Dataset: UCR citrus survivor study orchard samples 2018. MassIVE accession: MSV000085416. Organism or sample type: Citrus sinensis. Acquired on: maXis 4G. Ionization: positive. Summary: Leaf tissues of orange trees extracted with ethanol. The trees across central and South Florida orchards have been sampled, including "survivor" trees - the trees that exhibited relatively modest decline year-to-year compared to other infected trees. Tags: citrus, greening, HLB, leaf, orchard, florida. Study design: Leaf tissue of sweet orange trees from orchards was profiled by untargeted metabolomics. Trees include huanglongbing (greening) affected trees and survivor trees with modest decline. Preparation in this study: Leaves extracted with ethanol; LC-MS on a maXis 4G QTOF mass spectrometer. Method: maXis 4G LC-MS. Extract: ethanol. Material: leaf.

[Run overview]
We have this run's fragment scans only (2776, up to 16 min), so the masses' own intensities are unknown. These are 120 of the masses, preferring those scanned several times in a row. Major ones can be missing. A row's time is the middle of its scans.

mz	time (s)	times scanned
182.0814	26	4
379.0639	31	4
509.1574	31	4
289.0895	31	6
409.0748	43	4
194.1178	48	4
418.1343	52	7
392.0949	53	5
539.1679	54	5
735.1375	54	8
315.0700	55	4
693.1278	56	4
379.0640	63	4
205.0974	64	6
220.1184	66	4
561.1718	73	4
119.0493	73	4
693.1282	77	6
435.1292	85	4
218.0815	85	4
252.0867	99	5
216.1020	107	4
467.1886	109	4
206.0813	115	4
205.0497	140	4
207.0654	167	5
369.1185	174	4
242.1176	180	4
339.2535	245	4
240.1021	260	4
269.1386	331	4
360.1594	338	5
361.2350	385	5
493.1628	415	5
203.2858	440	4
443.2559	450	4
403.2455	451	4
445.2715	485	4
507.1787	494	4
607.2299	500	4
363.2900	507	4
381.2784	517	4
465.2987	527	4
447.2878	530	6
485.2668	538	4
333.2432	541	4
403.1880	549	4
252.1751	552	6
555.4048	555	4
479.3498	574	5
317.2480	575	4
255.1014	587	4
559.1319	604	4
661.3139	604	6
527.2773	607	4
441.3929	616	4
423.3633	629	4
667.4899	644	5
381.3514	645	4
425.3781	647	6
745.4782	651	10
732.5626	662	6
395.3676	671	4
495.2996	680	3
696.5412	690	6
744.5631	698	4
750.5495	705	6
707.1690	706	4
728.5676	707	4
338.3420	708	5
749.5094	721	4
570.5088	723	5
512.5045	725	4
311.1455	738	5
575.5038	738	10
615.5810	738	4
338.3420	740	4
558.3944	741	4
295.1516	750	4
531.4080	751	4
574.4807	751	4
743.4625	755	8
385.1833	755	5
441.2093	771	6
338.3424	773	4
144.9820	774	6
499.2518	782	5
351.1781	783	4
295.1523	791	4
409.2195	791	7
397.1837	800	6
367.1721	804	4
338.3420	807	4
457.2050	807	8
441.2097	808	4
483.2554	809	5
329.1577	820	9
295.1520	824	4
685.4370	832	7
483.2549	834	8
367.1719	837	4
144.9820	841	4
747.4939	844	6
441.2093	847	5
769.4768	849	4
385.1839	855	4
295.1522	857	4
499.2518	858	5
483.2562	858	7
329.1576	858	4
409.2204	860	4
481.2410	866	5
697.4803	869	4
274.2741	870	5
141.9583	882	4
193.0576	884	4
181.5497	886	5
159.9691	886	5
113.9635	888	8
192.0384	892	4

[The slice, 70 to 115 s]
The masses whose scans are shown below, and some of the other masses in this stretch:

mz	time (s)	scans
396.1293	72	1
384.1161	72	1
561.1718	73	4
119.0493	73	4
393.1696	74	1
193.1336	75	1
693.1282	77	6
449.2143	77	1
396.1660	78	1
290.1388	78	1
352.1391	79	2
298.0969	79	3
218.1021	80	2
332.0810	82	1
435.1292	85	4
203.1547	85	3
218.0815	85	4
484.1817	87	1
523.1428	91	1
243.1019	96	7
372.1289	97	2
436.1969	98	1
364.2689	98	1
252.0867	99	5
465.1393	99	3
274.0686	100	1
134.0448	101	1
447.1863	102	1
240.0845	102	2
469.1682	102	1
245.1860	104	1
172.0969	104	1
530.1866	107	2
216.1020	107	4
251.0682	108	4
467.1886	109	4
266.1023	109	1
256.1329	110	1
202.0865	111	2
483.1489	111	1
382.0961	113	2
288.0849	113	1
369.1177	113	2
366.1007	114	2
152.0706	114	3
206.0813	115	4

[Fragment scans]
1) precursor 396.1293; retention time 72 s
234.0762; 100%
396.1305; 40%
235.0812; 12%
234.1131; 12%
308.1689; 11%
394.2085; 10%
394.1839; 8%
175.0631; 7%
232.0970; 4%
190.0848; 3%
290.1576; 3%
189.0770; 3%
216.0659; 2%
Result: C18H22NO9+; most likely C18H21NO9 as [M+H]+. No structure assigned. (p = 0.94).
Peaks:
- 396.1305 precursor
- 234.1131 C13H16NO3+
- 234.0762 C12H12NO4+
- 232.0970 C13H14NO3+

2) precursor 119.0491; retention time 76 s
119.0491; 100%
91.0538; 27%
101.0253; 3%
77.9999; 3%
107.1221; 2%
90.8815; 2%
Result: C8H7O+; most likely C8H6O as [M+H]+. No structure assigned. (p = 0.83).
Peaks:
- 119.0491 precursor
- 91.0538 C7H7+ (CO lost)

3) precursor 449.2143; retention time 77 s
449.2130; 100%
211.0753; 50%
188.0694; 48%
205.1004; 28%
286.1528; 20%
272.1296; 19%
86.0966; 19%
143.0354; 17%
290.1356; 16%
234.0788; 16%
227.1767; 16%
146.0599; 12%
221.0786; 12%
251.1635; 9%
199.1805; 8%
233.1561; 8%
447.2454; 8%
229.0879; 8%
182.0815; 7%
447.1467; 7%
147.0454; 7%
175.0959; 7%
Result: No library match. No confident formula. Small ions: 86.0966 C5H12N+. Commonly read as 86.0966 (leucine or isoleucine immonium), though other structures fit.

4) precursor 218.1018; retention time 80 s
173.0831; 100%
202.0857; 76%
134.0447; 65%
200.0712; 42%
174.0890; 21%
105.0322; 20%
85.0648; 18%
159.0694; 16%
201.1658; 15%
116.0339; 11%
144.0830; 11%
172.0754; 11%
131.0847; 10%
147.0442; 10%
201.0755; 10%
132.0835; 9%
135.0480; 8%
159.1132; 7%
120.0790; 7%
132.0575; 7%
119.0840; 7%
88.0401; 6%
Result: Ion formula probably C9H16NO5+. This scan alone may not settle the call.

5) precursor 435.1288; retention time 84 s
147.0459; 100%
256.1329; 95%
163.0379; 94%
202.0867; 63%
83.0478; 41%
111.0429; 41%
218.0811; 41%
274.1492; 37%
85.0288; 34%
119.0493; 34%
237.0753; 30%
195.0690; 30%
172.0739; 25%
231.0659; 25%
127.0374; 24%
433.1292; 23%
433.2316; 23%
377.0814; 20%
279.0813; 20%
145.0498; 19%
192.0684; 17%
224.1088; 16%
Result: Ion formula probably C21H23O10+. This scan alone may not settle the call. Some main peaks are unassigned, so the spectrum may be mixed.

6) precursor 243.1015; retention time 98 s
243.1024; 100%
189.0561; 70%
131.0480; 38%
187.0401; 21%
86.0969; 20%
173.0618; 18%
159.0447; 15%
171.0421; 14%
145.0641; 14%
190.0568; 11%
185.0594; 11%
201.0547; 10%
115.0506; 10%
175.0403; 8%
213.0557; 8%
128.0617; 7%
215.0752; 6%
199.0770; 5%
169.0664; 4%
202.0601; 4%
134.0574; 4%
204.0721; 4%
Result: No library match. No confident formula. Mass differences fit C3H6 to 201.0547. Small ions: 86.0969 C5H12N+. Commonly read as 86.0969 (leucine or isoleucine immonium), though other structures fit.

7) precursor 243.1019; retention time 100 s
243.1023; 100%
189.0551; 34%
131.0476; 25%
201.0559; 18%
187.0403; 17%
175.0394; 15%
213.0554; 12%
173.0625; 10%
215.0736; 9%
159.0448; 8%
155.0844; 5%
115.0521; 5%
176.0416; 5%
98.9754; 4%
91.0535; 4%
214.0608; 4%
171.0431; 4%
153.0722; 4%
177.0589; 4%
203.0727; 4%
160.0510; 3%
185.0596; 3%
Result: Ion formula C15H15O3+; adduct and structure open. This scan alone may not settle the call.

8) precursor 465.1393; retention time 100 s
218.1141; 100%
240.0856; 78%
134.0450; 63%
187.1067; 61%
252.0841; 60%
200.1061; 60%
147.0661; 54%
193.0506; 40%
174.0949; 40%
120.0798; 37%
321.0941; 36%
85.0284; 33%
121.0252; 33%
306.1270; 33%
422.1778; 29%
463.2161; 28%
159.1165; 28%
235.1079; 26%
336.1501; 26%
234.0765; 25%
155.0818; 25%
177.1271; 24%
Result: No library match. No confident formula. Small ions: 159.1165 C12H15+, 120.0798 C8H10N+, 85.0284 C4H5O2+. Commonly read as 120.0798 (phenylalanine immonium), though other structures fit.

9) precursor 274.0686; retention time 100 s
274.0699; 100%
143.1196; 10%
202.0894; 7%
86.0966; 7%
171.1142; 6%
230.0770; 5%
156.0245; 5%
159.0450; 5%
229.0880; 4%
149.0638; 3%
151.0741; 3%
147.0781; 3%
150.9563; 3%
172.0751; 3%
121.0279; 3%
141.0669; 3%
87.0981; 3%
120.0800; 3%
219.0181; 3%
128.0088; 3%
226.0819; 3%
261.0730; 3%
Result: Ion formula C12H13NNaO5+; adduct and structure open. Another ion of the same compound would help confirm this.

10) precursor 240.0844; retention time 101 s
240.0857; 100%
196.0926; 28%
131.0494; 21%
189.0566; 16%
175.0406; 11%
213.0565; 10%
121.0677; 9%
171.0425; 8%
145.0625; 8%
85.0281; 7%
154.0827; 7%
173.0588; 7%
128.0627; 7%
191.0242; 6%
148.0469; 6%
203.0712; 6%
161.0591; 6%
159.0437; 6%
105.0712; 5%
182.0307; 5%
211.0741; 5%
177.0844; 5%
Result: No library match. No confident formula. Mass differences fit C3H2O3 to 154.0827. Small ions: 85.0281 C4H5O2+.

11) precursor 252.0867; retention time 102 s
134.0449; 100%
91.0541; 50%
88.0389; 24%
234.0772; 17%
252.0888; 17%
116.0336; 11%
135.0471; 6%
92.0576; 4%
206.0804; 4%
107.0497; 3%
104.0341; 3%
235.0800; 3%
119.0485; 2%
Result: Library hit: Phenylacetylaspartic acid; C12H13NO5; [M+H]+; O=C(O)CC(NC(=O)Cc1ccccc1)C(=O)O. Belongs to Organic acids and derivatives / Carboxylic acids and derivatives.
Peaks:
- 252.0888 precursor
- 206.0804 C11H12NO3+ (CH2O2 lost)
- 134.0449 C4H8NO4+ (*NC(CC(=O)O)C(=O)O)
- 116.0336 C4H6NO3+
- 91.0541 C7H7+ benzyl/tropylium
- 88.0389 C3H6NO2+

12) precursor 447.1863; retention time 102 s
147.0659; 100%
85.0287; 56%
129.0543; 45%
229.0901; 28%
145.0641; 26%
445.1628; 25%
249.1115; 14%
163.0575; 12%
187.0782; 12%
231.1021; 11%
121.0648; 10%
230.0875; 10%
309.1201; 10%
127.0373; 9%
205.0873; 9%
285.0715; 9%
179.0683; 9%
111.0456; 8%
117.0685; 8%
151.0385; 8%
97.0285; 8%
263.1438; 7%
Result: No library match. No confident formula. Small ions: 121.0648 C8H9O+, 97.0285 C5H5O2+, 85.0287 C4H5O2+.

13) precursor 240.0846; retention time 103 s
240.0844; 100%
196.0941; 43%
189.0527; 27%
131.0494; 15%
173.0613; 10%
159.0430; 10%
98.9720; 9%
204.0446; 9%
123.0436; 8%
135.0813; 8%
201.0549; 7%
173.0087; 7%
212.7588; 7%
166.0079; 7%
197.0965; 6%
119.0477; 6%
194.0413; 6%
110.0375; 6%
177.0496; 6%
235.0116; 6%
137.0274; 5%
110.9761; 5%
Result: Ion formula probably C9H15NNaO5+. Another ion of the same compound would help confirm this.

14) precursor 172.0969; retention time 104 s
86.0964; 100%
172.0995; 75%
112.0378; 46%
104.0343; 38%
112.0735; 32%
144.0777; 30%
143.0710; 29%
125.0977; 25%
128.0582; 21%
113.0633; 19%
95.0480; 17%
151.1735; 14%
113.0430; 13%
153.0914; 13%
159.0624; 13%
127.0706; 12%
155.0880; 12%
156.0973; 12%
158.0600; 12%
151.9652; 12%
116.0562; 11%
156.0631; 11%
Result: C8H14NO3+; most likely C8H13NO3 as [M+H]+. No structure assigned.

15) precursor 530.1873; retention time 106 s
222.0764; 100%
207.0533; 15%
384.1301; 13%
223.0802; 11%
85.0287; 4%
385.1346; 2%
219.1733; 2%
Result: C23H32NO13+; most likely C23H31NO13 as [M+H]+. No structure assigned. (p = 0.78).
Peaks:
- 384.1301 C17H22NO9+
- 222.0764 C11H12NO4+
- 207.0533 C10H9NO4+•
- 85.0287 C4H5O2+

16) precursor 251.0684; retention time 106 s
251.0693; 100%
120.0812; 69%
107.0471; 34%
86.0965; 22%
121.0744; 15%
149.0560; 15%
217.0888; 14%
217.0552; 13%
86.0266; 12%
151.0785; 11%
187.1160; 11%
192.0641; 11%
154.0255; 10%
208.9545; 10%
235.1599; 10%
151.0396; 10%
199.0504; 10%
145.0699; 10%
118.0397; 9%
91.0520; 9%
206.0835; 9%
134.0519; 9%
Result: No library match. No confident formula. Small ions: 120.0812 C8H10N+, 118.0397 C6H4N3+, 86.0965 C5H12N+. Commonly read as 120.0812 (phenylalanine immonium), 86.0965 (leucine or isoleucine immonium), though other structures fit.

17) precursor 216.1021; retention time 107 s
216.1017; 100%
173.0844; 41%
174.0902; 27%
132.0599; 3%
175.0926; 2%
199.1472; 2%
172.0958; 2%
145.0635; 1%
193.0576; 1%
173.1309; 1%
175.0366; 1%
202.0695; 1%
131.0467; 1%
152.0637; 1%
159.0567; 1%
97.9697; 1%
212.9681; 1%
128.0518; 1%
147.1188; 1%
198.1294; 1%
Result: Ion formula C13H14NO2+; adduct and structure open. This scan alone may not settle the call.

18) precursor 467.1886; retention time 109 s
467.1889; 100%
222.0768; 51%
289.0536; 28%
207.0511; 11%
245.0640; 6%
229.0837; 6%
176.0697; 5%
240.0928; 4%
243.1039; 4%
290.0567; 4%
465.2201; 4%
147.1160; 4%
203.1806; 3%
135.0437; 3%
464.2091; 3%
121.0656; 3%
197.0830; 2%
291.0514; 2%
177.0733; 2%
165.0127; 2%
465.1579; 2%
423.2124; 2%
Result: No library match. No confident formula. Small ions: 147.1160 C11H15+.

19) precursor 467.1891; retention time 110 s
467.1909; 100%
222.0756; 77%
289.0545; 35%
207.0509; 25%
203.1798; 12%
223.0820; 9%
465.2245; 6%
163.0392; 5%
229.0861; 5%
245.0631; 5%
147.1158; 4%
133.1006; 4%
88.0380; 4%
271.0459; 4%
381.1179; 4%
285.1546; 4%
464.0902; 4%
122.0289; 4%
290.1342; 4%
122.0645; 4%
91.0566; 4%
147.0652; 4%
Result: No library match. No confident formula. Small ions: 147.1158 C11H15+, 133.1006 C10H13+.

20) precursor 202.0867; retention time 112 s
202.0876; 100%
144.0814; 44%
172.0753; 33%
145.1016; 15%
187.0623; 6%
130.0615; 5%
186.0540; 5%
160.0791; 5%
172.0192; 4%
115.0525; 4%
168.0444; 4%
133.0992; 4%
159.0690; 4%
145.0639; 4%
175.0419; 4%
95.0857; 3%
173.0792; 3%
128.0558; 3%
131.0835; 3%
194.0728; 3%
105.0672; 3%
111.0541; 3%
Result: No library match. No confident formula. Mass differences fit CH2O to 172.0753. Small ions: 144.0814 C10H10N+.

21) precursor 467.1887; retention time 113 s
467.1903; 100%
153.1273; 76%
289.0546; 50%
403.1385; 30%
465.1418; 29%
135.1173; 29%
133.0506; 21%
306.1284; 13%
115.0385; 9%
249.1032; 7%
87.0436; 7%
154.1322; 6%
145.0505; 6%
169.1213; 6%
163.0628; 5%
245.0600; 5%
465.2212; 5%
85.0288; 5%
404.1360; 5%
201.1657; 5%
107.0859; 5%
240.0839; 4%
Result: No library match. No confident formula. Small ions: 153.1273 C10H17O+, 135.1173 C10H15+, 115.0385 C5H7O3+, 107.0859 C8H11+, 87.0436 C4H7O2+, 85.0288 C4H5O2+.

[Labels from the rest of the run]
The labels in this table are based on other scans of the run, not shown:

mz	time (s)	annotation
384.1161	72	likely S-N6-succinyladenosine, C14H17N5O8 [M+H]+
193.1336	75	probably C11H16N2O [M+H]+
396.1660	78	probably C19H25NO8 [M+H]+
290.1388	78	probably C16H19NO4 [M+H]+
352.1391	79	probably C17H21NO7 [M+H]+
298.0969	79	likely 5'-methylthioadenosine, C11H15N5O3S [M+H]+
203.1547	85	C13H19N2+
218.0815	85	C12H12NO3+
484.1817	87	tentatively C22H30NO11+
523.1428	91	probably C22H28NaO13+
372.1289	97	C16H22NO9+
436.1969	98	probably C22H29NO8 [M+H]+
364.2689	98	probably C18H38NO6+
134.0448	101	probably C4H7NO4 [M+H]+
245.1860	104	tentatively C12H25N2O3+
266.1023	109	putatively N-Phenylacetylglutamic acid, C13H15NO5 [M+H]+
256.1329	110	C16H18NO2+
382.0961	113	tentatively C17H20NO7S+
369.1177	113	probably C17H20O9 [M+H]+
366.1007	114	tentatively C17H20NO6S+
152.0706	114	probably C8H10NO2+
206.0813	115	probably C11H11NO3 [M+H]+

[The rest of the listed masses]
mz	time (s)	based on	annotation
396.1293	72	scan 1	probably C18H21NO9 [M+H]+
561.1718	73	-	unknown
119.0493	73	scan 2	probably C8H6O [M+H]+
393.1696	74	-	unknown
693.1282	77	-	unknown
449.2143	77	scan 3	unknown
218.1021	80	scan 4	tentatively C9H16NO5+
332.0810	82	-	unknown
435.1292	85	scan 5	tentatively C21H23O10+ (the spectrum may be mixed)
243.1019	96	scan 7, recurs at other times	probably C15H15O3+ (perhaps background, or a peak's tail)
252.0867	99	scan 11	putatively Phenylacetylaspartic acid, C12H13NO5 [M+H]+
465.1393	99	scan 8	unknown
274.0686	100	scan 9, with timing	probably [M+Na]+ of the molecule that gives 252.0867 (putatively Phenylacetylaspartic acid)
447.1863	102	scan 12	unknown
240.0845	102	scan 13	tentatively C9H15NNaO5+
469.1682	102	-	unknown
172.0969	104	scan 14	probably C8H13NO3 [M+H]+
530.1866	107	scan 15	probably C23H31NO13 [M+H]+
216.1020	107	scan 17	probably C13H14NO2+
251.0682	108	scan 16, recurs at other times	unknown (perhaps background, or a peak's tail)
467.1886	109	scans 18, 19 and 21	unknown
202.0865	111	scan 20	unknown
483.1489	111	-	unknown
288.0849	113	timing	probably [M+Na]+ of the molecule that gives 266.1023 (putatively N-Phenylacetylglutamic acid)

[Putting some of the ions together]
- At 99 s, 2 masses probably come from one molecule, putatively Phenylacetylaspartic acid (C12H13NO5): 252.0867 [M+H]+ and 274.0686 [M+Na]+.
- At 109 s, 2 masses probably come from one molecule, putatively N-Phenylacetylglutamic acid (C13H15NO5): 266.1023 [M+H]+ and 288.0849 [M+Na]+.